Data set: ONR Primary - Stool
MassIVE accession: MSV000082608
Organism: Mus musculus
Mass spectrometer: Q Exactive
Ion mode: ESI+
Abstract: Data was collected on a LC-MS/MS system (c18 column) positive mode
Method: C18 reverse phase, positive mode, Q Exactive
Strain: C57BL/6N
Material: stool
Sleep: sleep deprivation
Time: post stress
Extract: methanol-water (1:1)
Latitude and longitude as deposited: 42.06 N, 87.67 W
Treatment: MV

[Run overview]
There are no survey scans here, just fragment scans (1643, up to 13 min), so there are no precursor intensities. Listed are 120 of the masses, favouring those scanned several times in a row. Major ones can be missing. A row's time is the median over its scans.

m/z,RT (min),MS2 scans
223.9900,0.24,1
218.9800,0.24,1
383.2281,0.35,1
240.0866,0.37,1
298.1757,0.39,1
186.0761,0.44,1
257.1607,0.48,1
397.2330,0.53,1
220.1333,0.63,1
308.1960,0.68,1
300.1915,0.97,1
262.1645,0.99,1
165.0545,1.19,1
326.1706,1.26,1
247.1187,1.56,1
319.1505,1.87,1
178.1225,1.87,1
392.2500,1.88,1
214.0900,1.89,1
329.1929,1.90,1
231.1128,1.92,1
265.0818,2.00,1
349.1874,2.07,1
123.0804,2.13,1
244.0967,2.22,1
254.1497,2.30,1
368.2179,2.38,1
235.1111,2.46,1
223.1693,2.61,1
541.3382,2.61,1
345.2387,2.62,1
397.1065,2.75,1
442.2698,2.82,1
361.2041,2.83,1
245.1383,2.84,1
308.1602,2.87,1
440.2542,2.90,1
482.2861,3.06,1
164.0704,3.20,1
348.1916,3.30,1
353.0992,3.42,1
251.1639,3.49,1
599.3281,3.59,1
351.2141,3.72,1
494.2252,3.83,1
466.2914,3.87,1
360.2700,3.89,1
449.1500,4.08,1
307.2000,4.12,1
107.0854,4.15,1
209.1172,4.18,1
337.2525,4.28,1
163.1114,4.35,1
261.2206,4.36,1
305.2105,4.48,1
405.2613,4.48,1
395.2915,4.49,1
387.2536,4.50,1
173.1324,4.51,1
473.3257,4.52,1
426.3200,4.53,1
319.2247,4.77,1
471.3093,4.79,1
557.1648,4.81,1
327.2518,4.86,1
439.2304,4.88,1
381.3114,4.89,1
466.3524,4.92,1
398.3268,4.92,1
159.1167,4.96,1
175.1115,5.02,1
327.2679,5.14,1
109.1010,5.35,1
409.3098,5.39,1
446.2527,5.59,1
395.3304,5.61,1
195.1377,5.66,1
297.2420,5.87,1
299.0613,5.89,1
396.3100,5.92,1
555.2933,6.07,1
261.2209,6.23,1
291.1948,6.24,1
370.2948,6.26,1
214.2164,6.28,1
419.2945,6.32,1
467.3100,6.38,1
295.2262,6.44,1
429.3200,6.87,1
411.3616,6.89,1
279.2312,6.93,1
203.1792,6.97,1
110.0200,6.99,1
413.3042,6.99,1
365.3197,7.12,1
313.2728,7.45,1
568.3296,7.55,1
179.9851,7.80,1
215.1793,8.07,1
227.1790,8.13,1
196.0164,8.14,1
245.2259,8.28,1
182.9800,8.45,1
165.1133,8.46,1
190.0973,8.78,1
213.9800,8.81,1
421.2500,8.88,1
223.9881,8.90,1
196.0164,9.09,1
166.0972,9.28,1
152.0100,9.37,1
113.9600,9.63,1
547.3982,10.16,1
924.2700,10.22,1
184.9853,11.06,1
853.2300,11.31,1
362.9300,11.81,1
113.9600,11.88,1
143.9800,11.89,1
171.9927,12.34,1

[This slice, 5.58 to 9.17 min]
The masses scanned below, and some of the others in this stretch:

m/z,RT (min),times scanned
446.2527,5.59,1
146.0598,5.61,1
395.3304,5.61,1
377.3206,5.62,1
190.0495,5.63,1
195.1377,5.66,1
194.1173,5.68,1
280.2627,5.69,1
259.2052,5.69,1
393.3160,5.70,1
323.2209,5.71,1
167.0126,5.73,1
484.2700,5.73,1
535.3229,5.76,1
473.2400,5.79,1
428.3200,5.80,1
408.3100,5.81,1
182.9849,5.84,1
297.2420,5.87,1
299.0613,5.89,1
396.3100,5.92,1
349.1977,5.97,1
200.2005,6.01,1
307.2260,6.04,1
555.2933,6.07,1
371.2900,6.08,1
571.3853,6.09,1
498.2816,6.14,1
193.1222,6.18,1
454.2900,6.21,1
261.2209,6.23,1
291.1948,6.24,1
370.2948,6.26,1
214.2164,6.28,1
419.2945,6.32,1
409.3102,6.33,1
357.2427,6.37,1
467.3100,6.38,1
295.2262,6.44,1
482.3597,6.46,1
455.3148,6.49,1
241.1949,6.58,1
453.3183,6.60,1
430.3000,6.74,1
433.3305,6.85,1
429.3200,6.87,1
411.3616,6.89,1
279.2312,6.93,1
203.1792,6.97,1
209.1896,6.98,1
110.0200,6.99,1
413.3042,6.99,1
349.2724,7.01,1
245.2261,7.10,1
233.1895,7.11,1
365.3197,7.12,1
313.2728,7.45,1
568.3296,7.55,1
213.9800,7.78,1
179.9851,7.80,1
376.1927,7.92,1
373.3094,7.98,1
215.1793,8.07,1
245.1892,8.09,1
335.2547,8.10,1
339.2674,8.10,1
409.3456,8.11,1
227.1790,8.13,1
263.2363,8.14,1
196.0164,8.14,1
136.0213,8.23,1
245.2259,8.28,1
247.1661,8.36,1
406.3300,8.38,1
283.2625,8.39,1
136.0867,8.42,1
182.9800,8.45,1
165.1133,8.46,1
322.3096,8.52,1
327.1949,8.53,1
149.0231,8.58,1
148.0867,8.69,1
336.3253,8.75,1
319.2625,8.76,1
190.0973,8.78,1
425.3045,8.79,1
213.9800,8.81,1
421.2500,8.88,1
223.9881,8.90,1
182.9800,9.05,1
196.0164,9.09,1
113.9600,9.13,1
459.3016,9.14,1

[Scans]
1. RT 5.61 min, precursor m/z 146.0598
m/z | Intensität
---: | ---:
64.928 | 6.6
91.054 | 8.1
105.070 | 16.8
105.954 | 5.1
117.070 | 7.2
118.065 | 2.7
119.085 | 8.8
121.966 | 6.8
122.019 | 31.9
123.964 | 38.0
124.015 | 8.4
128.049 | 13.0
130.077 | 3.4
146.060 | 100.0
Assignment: Composition C9H8NO+; not identified further.

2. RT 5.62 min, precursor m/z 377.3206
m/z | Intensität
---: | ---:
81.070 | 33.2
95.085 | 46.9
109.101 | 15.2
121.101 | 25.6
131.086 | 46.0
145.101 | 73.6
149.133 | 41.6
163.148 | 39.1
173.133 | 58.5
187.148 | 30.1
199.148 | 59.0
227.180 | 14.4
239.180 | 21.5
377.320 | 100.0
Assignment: Tentative composition C28H41+.
Assigned peaks: 377.320 = C28H41+ precursor; 239.180 = C18H23+; 227.180 = C17H23+; 199.148 = C15H19+; 187.148 = C14H19+; 173.133 = C13H17+; 163.148 = C12H19+; 149.133 = C11H17+; 145.101 = C11H13+; 131.086 = C10H11+; 121.101 = C9H13+; 109.101 = C8H13+; 95.085 = C7H11+; 81.070 = C6H9+

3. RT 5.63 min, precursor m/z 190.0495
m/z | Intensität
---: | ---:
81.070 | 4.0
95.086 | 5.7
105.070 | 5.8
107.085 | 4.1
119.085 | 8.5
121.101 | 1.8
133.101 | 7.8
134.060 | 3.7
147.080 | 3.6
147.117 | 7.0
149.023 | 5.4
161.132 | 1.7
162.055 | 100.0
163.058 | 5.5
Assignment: Tentatively Kynurenic acid, O=C(O)c1cc(=O)c2ccccc2[nH]1 (C10H7NO3, [M+H]+).
Assigned peaks: 162.055 = C9H8NO2+ loss of CO; 149.023 = C8H5O3+ loss of C2H3N
Structure candidates for C10H7NO3 [M+H]+, most likely first: Kynurenic acid, O=C(O)c1cc(=O)c2ccccc2[nH]1: 0.56; something else: 0.44

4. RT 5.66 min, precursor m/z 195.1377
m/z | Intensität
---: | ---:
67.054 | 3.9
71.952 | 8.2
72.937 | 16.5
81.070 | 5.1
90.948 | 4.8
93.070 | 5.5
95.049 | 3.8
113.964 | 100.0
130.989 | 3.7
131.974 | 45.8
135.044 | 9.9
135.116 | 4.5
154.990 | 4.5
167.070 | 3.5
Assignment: Likely formula C12H18O2 ([M+H]+, ion C12H19O2+). Some main peaks are unassigned, so the spectrum may be mixed.

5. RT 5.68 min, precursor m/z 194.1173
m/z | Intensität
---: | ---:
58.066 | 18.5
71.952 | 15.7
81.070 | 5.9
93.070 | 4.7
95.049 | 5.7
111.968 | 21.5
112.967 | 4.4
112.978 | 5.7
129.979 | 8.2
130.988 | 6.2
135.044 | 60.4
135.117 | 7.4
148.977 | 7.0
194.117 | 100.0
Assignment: Likely formula C11H16NO2 ([M]+, ion C11H16NO2+).
Assigned peaks: 194.117 = C11H16NO2+ precursor; 135.117 = C10H15+ loss of CHNO2; 135.044 = C8H7O2+ loss of C3H9N; 95.049 = C6H7O+ loss of C5H9NO; 93.070 = C7H9+; 81.070 = C6H9+; 58.066 = C3H8N+
Structure candidates for C11H16NO2 [M]+, most likely first: (4-carboxyphenyl)methyl-trimethylazanium, C[N+](C)(C)Cc1ccc(C(=O)O)cc1: 0.48; (3-carboxyphenyl)methyl-trimethylazanium, C[N+](C)(C)Cc1cccc(C(=O)O)c1: 0.03; something else: 0.49

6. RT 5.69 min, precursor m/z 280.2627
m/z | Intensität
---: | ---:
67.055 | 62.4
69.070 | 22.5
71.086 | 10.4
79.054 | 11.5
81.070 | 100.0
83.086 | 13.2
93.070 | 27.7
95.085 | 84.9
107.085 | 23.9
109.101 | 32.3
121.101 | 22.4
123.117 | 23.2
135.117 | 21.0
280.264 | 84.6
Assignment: Tentatively the lipid SPB 18:2;O2 (C18H35NO2, [M+H-H2O]+).
Assigned peaks: 280.264 = C18H34NO+ precursor; 135.117 = C10H15+; 123.117 = C9H15+; 121.101 = C9H13+; 109.101 = C8H13+; 107.085 = C8H11+; 95.085 = C7H11+; 93.070 = C7H9+; 83.086 = C6H11+; 81.070 = C6H9+; 79.054 = C6H7+; 71.086 = C5H11+; 69.070 = C5H9+; 67.055 = C5H7+

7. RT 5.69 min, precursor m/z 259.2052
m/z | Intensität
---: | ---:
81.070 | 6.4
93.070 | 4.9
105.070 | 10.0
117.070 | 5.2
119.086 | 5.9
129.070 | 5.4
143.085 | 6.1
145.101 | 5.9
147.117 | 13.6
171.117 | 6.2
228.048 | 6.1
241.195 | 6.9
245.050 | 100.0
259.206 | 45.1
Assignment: Composition C18H27O+; not identified further. A better scan would help confirm this. Some main peaks are unassigned, so the spectrum may be mixed.

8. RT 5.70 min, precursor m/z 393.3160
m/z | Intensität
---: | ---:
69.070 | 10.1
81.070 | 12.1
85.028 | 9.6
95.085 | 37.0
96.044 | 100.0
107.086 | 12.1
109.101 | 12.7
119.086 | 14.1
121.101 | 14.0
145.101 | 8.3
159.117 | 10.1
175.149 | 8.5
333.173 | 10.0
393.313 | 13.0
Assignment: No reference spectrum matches. No confident formula. Fragments with one fitting formula: 159.117 C12H15+, 145.101 C11H13+, 121.101 C9H13+, 119.086 C9H11+, 109.101 C8H13+, 107.086 C8H11+, 96.044 C5H6NO+, 95.085 C7H11+, 85.028 C4H5O2+, 81.070 C6H9+, 69.070 C5H9+.

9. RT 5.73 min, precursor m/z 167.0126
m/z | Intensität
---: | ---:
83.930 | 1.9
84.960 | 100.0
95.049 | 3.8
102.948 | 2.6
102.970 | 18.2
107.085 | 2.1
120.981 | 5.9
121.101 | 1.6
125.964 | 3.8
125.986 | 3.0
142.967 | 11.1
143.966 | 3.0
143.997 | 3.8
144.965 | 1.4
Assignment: Reads as inorganic or metal-containing ion.

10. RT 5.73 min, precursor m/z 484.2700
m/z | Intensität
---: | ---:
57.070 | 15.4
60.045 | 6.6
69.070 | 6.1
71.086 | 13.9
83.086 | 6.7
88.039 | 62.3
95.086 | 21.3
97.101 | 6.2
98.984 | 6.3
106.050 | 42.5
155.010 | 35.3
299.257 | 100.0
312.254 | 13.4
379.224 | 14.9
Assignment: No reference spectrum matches. No confident formula. Fragments with one fitting formula: 106.050 C3H8NO3+, 97.101 C7H13+, 95.086 C7H11+, 88.039 C3H6NO2+, 83.086 C6H11+, 71.086 C5H11+, 69.070 C5H9+, 60.045 C2H6NO+, 57.070 C4H9+.

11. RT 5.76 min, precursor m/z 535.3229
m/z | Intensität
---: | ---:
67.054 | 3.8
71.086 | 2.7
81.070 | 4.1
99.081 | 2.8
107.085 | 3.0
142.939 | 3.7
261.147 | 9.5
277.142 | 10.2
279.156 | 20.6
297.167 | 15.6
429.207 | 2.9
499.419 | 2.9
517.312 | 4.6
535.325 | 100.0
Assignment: Tentative composition C28H48NaO8+.
Assigned peaks: 535.325 = C28H48NaO8+ precursor; 517.312 = C28H46NaO7+ loss of H2O; 297.167 = C14H26NaO5+; 279.156 = C14H24NaO4+; 277.142 = C14H22NaO4+; 261.147 = C14H22NaO3+; 107.085 = C8H11+; 99.081 = C6H11O+; 81.070 = C6H9+; 71.086 = C5H11+; 67.054 = C5H7+

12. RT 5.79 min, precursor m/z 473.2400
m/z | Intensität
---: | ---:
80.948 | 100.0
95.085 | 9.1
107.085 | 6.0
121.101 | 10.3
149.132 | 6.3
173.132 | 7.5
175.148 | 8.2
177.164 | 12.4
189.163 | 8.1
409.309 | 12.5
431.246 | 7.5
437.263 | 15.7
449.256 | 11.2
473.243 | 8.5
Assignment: Tentative composition C24H33N4O6+. The call may need more than this one scan. Some main peaks are unassigned, so the spectrum may be mixed.

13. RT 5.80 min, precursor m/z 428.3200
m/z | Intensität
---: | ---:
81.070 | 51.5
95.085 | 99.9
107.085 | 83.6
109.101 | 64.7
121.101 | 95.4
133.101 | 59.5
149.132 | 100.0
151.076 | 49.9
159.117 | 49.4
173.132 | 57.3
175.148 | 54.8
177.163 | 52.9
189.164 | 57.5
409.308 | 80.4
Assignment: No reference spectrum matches. Ranked ion formulas (unconfirmed): C24H46NO3S+ 0.33. Fragments with one fitting formula: 173.132 C13H17+, 159.117 C12H15+, 151.076 C9H11O2+, 149.132 C11H17+, 133.101 C10H13+, 121.101 C9H13+, 109.101 C8H13+, 107.085 C8H11+, 95.085 C7H11+, 81.070 C6H9+.

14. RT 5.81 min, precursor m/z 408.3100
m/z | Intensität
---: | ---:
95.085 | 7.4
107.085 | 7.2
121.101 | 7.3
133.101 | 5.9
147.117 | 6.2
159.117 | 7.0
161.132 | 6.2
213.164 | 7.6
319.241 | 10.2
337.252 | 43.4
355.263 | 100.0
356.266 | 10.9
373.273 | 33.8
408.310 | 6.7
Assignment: [M+NH4]+ of C24H38O4; a weak lead is 7alpha-hydroxy-3-oxo-5beta-cholan-24-oate, CC(CCC(=O)O)C1CCC2C3C(O)CC4CC(=O)CCC4(C)C3CCC12C or something close to it.
Assigned peaks: 408.310 = C24H42NO4+ precursor; 373.273 = C24H37O3+ loss of H2O + NH3; 355.263 = C24H35O2+ loss of 2 H2O + NH3; 337.252 = C24H33O+; 319.241 = C24H31+; 213.164 = C16H21+; 161.132 = C12H17+; 159.117 = C12H15+; 147.117 = C11H15+; 133.101 = C10H13+; 121.101 = C9H13+; 107.085 = C8H11+; 95.085 = C7H11+

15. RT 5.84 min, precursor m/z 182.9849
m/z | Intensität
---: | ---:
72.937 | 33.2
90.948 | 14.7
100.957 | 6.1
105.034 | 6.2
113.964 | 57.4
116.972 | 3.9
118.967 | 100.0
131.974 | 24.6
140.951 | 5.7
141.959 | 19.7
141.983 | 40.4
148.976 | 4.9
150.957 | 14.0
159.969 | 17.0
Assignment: Reads as inorganic or metal-containing ion.

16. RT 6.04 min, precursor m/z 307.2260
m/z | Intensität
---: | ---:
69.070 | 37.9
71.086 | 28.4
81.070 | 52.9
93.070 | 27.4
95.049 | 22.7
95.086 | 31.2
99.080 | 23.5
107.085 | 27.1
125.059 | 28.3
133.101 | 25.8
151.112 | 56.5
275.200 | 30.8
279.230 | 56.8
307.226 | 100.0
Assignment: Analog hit: FA 18:3;O | [M+H]+ | delta +12.0000 | +C. Ion C19H31O3+, neutral C19H30O3. The formula is firmer than the structure.
Assigned peaks: 307.226 = C19H31O3+ precursor; 151.112 = C10H15O+; 133.101 = C10H13+; 107.085 = C8H11+; 99.080 = C6H11O+; 95.086 = C7H11+; 95.049 = C6H7O+; 93.070 = C7H9+; 81.070 = C6H9+; 71.086 = C5H11+; 69.070 = C5H9+

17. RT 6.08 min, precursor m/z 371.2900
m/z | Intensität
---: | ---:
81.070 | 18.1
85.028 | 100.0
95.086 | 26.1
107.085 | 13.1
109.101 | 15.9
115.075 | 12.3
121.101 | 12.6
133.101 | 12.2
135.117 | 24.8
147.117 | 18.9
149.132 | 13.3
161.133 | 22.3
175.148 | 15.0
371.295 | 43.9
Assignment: C20H39N2O4+ fits the precursor's mass; [M+H]+ of C20H38N2O4. Structure not assigned.
Assigned peaks: 175.148 = C13H19+; 161.133 = C12H17+; 149.132 = C11H17+; 147.117 = C11H15+; 135.117 = C10H15+; 133.101 = C10H13+; 121.101 = C9H13+; 115.075 = C6H11O2+; 109.101 = C8H13+; 107.085 = C8H11+; 95.086 = C7H11+; 85.028 = C4H5O2+; 81.070 = C6H9+

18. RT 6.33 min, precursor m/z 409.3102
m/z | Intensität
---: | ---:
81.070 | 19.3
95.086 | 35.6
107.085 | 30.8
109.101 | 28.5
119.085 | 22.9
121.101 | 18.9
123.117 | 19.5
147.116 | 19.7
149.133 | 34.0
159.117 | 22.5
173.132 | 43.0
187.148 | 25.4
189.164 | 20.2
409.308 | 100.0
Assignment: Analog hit: enoxolone | CC1(C(=O)O)CCC2(C)CCC3(C)C(=CC(=O)C4C5(C)CCC(O)C(C)(C)C5CCC43C)C2C1 | [M+H-H2O]+ | delta -44.0262 | -C2H4O. Ion formula C28H41O2+. The link is tentative.
Assigned peaks: 409.308 = C28H41O2+ precursor; 189.164 = C14H21+; 187.148 = C14H19+; 173.132 = C13H17+; 159.117 = C12H15+; 149.133 = C11H17+; 147.116 = C11H15+; 123.117 = C9H15+; 121.101 = C9H13+; 119.085 = C9H11+; 109.101 = C8H13+; 107.085 = C8H11+; 95.086 = C7H11+; 81.070 = C6H9+

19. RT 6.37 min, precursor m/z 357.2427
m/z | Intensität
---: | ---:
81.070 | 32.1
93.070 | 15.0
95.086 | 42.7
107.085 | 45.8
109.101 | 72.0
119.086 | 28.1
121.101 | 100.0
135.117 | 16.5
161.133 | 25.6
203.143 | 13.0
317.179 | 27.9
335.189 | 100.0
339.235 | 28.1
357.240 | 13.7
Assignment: Composition C23H33O3+; not identified further.
Assigned peaks: 357.240 = C23H33O3+ precursor; 203.143 = C14H19O+; 161.133 = C12H17+; 135.117 = C10H15+; 121.101 = C9H13+; 119.086 = C9H11+; 109.101 = C8H13+; 107.085 = C8H11+; 95.086 = C7H11+; 93.070 = C7H9+; 81.070 = C6H9+

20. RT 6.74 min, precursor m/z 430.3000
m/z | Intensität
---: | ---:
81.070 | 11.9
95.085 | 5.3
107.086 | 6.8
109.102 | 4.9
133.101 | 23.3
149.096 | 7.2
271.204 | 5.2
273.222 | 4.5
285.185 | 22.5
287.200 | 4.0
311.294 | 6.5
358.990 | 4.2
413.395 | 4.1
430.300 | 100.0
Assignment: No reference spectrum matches. No confident formula. Fragments with one fitting formula: 149.096 C10H13O+, 133.101 C10H13+, 109.102 C8H13+, 107.086 C8H11+, 95.085 C7H11+, 81.070 C6H9+.

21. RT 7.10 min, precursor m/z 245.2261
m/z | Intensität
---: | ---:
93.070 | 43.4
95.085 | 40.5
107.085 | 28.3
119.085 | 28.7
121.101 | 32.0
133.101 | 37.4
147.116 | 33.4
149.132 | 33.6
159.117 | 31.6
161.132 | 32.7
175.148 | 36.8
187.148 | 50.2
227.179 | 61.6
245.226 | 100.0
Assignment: Composition C18H29+; not identified further.
Assigned peaks: 245.226 = C18H29+ precursor; 187.148 = C14H19+ loss of C4H10; 175.148 = C13H19+ loss of C5H10; 161.132 = C12H17+ loss of C6H12; 159.117 = C12H15+ loss of C6H14; 149.132 = C11H17+ loss of C7H12; 147.116 = C11H15+ loss of C7H14; 133.101 = C10H13+; 121.101 = C9H13+; 119.085 = C9H11+; 107.085 = C8H11+; 95.085 = C7H11+; 93.070 = C7H9+

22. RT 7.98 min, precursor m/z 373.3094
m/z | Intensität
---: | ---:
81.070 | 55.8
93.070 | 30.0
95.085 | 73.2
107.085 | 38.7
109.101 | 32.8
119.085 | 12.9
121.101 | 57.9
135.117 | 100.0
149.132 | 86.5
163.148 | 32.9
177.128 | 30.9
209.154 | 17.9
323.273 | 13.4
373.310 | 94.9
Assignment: Composition C25H41O2+; not identified further. Likely class: Steroids and steroid derivatives.
Assigned peaks: 373.310 = C25H41O2+ precursor; 323.273 = C24H35+; 209.154 = C13H21O2+; 177.128 = C12H17O+; 163.148 = C12H19+; 149.132 = C11H17+; 135.117 = C10H15+; 121.101 = C9H13+; 119.085 = C9H11+; 109.101 = C8H13+; 107.085 = C8H11+; 95.085 = C7H11+; 93.070 = C7H9+; 81.070 = C6H9+
Structure candidates, most likely first: COC(=O)CCC(C)C1CCC2C3CCC4CC(O)CCC4(C)C3CCC12C as [M+H-H2O]+: 0.38; COC(=O)CCC(C)C1CCC2C3CCC4CCCCC4(C)C3=CCC12C as [M+H]+: 0.07; COC(=O)CCC(C)C1CCC2C3CCC4CCC(O)CC4(C)C3CCC12C as [M+H-H2O]+: 0.03; CC(CCC(=O)OCO)C1CCC2C3CCC4CCCCC4(C)C3CCC12C as [M+H-H2O]+: 0.03; COC(=O)CCC(C)C1CCC2C3CCC4(O)CCCCC4(C)C3CCC12C as [M+H-H2O]+: 0.03; something else: 0.46

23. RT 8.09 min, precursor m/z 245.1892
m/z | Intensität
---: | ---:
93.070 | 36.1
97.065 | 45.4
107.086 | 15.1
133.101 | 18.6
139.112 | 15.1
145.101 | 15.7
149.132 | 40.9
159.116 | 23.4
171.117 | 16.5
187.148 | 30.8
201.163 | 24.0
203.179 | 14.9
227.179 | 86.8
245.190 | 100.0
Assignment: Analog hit: Dehydroepiandrosterone | CC12CCC3C(CC=C4CC(O)CCC43C)C1CCC2=O | [M+H-H2O]+ | delta -26.0157 | -C2H2. That gives C17H25O+. The link is tentative.
Assigned peaks: 245.190 = C17H25O+ precursor; 227.179 = C17H23+ loss of H2O; 203.179 = C15H23+ loss of C2H2O; 201.163 = C15H21+ loss of C2H4O; 187.148 = C14H19+ loss of C3H6O; 171.117 = C13H15+ loss of C4H10O; 159.116 = C12H15+ loss of C5H10O; 149.132 = C11H17+ loss of C6H8O; 145.101 = C11H13+; 133.101 = C10H13+; 107.086 = C8H11+; 97.065 = C6H9O+; 93.070 = C7H9+

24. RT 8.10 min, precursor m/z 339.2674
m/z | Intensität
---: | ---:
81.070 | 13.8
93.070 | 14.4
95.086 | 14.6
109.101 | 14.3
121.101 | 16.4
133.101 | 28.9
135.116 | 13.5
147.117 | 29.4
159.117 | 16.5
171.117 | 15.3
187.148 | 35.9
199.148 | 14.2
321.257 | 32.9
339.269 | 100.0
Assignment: Composition C24H35O+; not identified further.
Assigned peaks: 339.269 = C24H35O+ precursor; 321.257 = C24H33+ loss of H2O; 199.148 = C15H19+; 187.148 = C14H19+; 171.117 = C13H15+; 159.117 = C12H15+; 147.117 = C11H15+; 135.116 = C10H15+; 133.101 = C10H13+; 121.101 = C9H13+; 109.101 = C8H13+; 95.086 = C7H11+; 93.070 = C7H9+; 81.070 = C6H9+

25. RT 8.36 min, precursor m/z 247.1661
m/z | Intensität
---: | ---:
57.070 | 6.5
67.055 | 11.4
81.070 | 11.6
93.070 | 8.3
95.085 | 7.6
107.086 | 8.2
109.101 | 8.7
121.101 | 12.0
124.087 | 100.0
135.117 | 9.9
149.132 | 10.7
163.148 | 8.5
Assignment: Composition C12H19N6+; not identified further.
Assigned peaks: 124.087 = C6H10N3+; 109.101 = C8H13+; 107.086 = C8H11+; 95.085 = C7H11+; 93.070 = C7H9+; 81.070 = C6H9+; 67.055 = C5H7+; 57.070 = C4H9+

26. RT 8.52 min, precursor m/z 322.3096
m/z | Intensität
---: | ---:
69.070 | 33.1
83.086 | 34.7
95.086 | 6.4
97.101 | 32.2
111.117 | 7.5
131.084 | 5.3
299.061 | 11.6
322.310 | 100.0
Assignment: Composition C21H40NO+; not identified further.
Assigned peaks: 322.310 = C21H40NO+ precursor; 111.117 = C8H15+; 97.101 = C7H13+; 95.086 = C7H11+; 83.086 = C6H11+; 69.070 = C5H9+

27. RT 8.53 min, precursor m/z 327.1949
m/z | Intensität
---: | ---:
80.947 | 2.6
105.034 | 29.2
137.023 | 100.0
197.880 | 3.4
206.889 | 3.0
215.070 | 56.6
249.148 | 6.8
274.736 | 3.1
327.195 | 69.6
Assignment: Composition C21H27O3+; not identified further.
Assigned peaks: 327.195 = C21H27O3+ precursor; 249.148 = C15H21O3+ loss of C6H6; 215.070 = C13H11O3+; 137.023 = C7H5O3+; 105.034 = C7H5O+

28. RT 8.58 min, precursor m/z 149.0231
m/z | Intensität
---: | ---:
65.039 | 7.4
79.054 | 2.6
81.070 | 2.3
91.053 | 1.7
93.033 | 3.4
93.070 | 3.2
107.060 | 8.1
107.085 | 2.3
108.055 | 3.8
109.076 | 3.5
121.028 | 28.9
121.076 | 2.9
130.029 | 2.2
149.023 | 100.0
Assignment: Composition C8H5O3+; not identified further.
Assigned peaks: 149.023 = C8H5O3+ precursor; 121.028 = C7H5O2+ loss of CO; 93.033 = C6H5O+ loss of C2O2; 65.039 = C5H5+ loss of C3O3

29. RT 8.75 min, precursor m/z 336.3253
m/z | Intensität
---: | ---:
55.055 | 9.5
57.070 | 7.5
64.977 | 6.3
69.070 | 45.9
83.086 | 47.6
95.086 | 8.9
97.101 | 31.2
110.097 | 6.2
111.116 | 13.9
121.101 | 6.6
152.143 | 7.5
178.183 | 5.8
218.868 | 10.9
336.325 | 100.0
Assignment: Composition C22H42NO+; not identified further.
Assigned peaks: 336.325 = C22H42NO+ precursor; 152.143 = C10H18N+; 121.101 = C9H13+; 111.116 = C8H15+; 110.097 = C7H12N+; 97.101 = C7H13+; 95.086 = C7H11+; 83.086 = C6H11+; 69.070 = C5H9+; 57.070 = C4H9+; 55.055 = C4H7+

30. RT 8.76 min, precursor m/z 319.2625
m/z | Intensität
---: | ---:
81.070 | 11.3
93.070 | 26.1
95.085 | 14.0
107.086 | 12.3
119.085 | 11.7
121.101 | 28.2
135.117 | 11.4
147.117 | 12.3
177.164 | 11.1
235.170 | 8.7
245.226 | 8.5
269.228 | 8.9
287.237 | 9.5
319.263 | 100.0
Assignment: Composition C21H35O2+; not identified further.
Assigned peaks: 319.263 = C21H35O2+ precursor; 287.237 = C20H31O+ loss of CH4O; 245.226 = C18H29+ loss of C3H6O2; 235.170 = C15H23O2+ loss of C6H12; 177.164 = C13H21+; 147.117 = C11H15+; 135.117 = C10H15+; 121.101 = C9H13+; 119.085 = C9H11+; 107.086 = C8H11+; 95.085 = C7H11+; 93.070 = C7H9+; 81.070 = C6H9+

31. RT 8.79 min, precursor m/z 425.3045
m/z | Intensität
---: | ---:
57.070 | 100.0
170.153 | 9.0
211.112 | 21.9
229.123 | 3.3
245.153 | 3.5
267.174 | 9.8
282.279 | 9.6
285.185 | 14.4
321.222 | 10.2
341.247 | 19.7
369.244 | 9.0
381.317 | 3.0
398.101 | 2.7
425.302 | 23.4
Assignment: Tentative composition C28H41O3+.
Assigned peaks: 425.302 = C28H41O3+ precursor; 369.244 = C24H33O3+ loss of C4H8; 341.247 = C23H33O2+ loss of C5H8O; 321.222 = C23H29O+; 285.185 = C19H25O2+; 267.174 = C19H23O+; 211.112 = C15H15O+; 57.070 = C4H9+

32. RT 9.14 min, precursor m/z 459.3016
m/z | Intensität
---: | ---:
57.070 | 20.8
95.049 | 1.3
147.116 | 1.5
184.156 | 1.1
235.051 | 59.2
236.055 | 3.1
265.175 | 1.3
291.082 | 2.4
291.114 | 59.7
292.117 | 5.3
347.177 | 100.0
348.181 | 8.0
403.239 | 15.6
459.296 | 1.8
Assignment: Likely formula C28H43O3P ([M+H]+, ion C28H44O3P+).
Assigned peaks: 403.239 = C24H36O3P+ loss of C4H8; 347.177 = C20H28O3P+; 291.114 = C16H20O3P+; 235.051 = C12H12O3P+; 57.070 = C4H9+
Structure candidates for C28H43O3P [M+H]+, most likely first: bis(2,4-ditert-butylphenyl) hydrogen phosphite, CC(C)(C)c1ccc(OP(O)Oc2ccc(C(C)(C)C)cc2C(C)(C)C)c(C(C)(C)C)c1: 0.49; bis(3,5-ditert-butylphenyl) hydrogen phosphite, CC(C)(C)c1cc(OP(O)Oc2cc(C(C)(C)C)cc(C(C)(C)C)c2)cc(C(C)(C)C)c1: 0.03; bis(3,4-ditert-butylphenyl) hydrogen phosphite, CC(C)(C)c1ccc(OP(O)Oc2ccc(C(C)(C)C)c(C(C)(C)C)c2)cc1C(C)(C)C: 0.03; something else: 0.45

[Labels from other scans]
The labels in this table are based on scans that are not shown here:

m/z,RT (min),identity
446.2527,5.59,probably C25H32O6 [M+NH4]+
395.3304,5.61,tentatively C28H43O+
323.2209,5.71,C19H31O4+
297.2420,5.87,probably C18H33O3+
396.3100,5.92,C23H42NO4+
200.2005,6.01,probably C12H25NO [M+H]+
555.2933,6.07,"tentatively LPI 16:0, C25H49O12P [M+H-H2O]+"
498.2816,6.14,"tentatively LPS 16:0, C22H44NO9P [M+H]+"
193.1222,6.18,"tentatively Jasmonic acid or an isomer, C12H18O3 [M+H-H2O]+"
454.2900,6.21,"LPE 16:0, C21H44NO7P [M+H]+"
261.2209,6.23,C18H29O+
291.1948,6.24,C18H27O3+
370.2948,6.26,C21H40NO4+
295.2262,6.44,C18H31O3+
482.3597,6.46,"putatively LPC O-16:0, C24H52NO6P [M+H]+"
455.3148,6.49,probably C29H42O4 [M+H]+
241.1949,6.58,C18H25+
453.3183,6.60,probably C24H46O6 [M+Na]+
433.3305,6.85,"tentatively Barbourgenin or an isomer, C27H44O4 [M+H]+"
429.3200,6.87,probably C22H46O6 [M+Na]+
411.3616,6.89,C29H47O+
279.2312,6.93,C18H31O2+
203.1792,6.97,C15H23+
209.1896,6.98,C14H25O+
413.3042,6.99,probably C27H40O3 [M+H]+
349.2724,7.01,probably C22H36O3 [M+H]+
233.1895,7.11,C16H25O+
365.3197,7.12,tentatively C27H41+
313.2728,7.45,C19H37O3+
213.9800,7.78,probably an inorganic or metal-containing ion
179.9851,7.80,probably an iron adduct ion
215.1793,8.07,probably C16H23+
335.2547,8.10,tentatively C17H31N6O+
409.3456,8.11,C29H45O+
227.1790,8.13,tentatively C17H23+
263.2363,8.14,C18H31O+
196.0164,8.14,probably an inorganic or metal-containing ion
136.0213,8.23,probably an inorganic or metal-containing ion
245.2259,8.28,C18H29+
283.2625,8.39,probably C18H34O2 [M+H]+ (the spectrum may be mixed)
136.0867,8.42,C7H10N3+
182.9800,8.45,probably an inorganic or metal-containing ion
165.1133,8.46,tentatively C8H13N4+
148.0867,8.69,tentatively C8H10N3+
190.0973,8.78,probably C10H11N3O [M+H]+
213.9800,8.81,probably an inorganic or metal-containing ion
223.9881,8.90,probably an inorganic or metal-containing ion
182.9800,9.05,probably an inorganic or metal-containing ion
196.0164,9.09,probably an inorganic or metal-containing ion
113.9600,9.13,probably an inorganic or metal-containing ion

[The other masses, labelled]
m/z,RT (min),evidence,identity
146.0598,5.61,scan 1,probably C9H8NO+
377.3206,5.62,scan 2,tentatively C28H41+
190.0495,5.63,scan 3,"tentatively Kynurenic acid, C10H7NO3 [M+H]+"
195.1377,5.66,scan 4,probably C12H18O2 [M+H]+ (the spectrum may be mixed)
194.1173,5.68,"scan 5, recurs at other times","probably C11H16NO2 [M]+ (perhaps background, or a peak's tail)"
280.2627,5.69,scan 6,"tentatively SPB 18:2;O2, C18H35NO2 [M+H-H2O]+"
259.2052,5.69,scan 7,probably C18H27O+ (the spectrum may be mixed)
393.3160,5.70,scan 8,unknown
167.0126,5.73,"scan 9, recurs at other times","probably an inorganic or metal-containing ion (perhaps background, or a peak's tail)"
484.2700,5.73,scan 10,unknown
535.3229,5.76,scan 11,tentatively C28H48NaO8+
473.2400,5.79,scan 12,tentatively C24H33N4O6+ (the spectrum may be mixed)
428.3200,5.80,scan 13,unknown
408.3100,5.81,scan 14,"tentatively 7alpha-hydroxy-3-oxo-5beta-cholan-24-oate or an isomer, C24H38O4 [M+NH4]+"
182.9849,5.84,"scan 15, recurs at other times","probably an inorganic or metal-containing ion (perhaps background, or a peak's tail)"
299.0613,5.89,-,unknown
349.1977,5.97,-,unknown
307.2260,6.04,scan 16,probably C19H30O3 [M+H]+
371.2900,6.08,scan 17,probably C20H38N2O4 [M+H]+
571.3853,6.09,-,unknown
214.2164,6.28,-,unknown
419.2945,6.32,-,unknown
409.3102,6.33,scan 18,C28H41O2+
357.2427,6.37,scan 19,C23H33O3+
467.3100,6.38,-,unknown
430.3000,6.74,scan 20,unknown
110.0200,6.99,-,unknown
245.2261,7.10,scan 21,C18H29+
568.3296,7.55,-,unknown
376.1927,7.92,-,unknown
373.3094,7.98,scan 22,C25H41O2+
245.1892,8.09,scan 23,C17H25O+
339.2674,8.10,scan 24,C24H35O+
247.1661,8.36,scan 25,C12H19N6+
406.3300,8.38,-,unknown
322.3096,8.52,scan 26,C21H40NO+
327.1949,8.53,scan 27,C21H27O3+
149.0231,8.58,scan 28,C8H5O3+
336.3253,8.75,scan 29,C22H42NO+
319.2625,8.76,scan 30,C21H35O2+
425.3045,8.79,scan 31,tentatively C28H41O3+
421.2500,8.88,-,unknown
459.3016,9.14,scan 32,probably C28H43O3P [M+H]+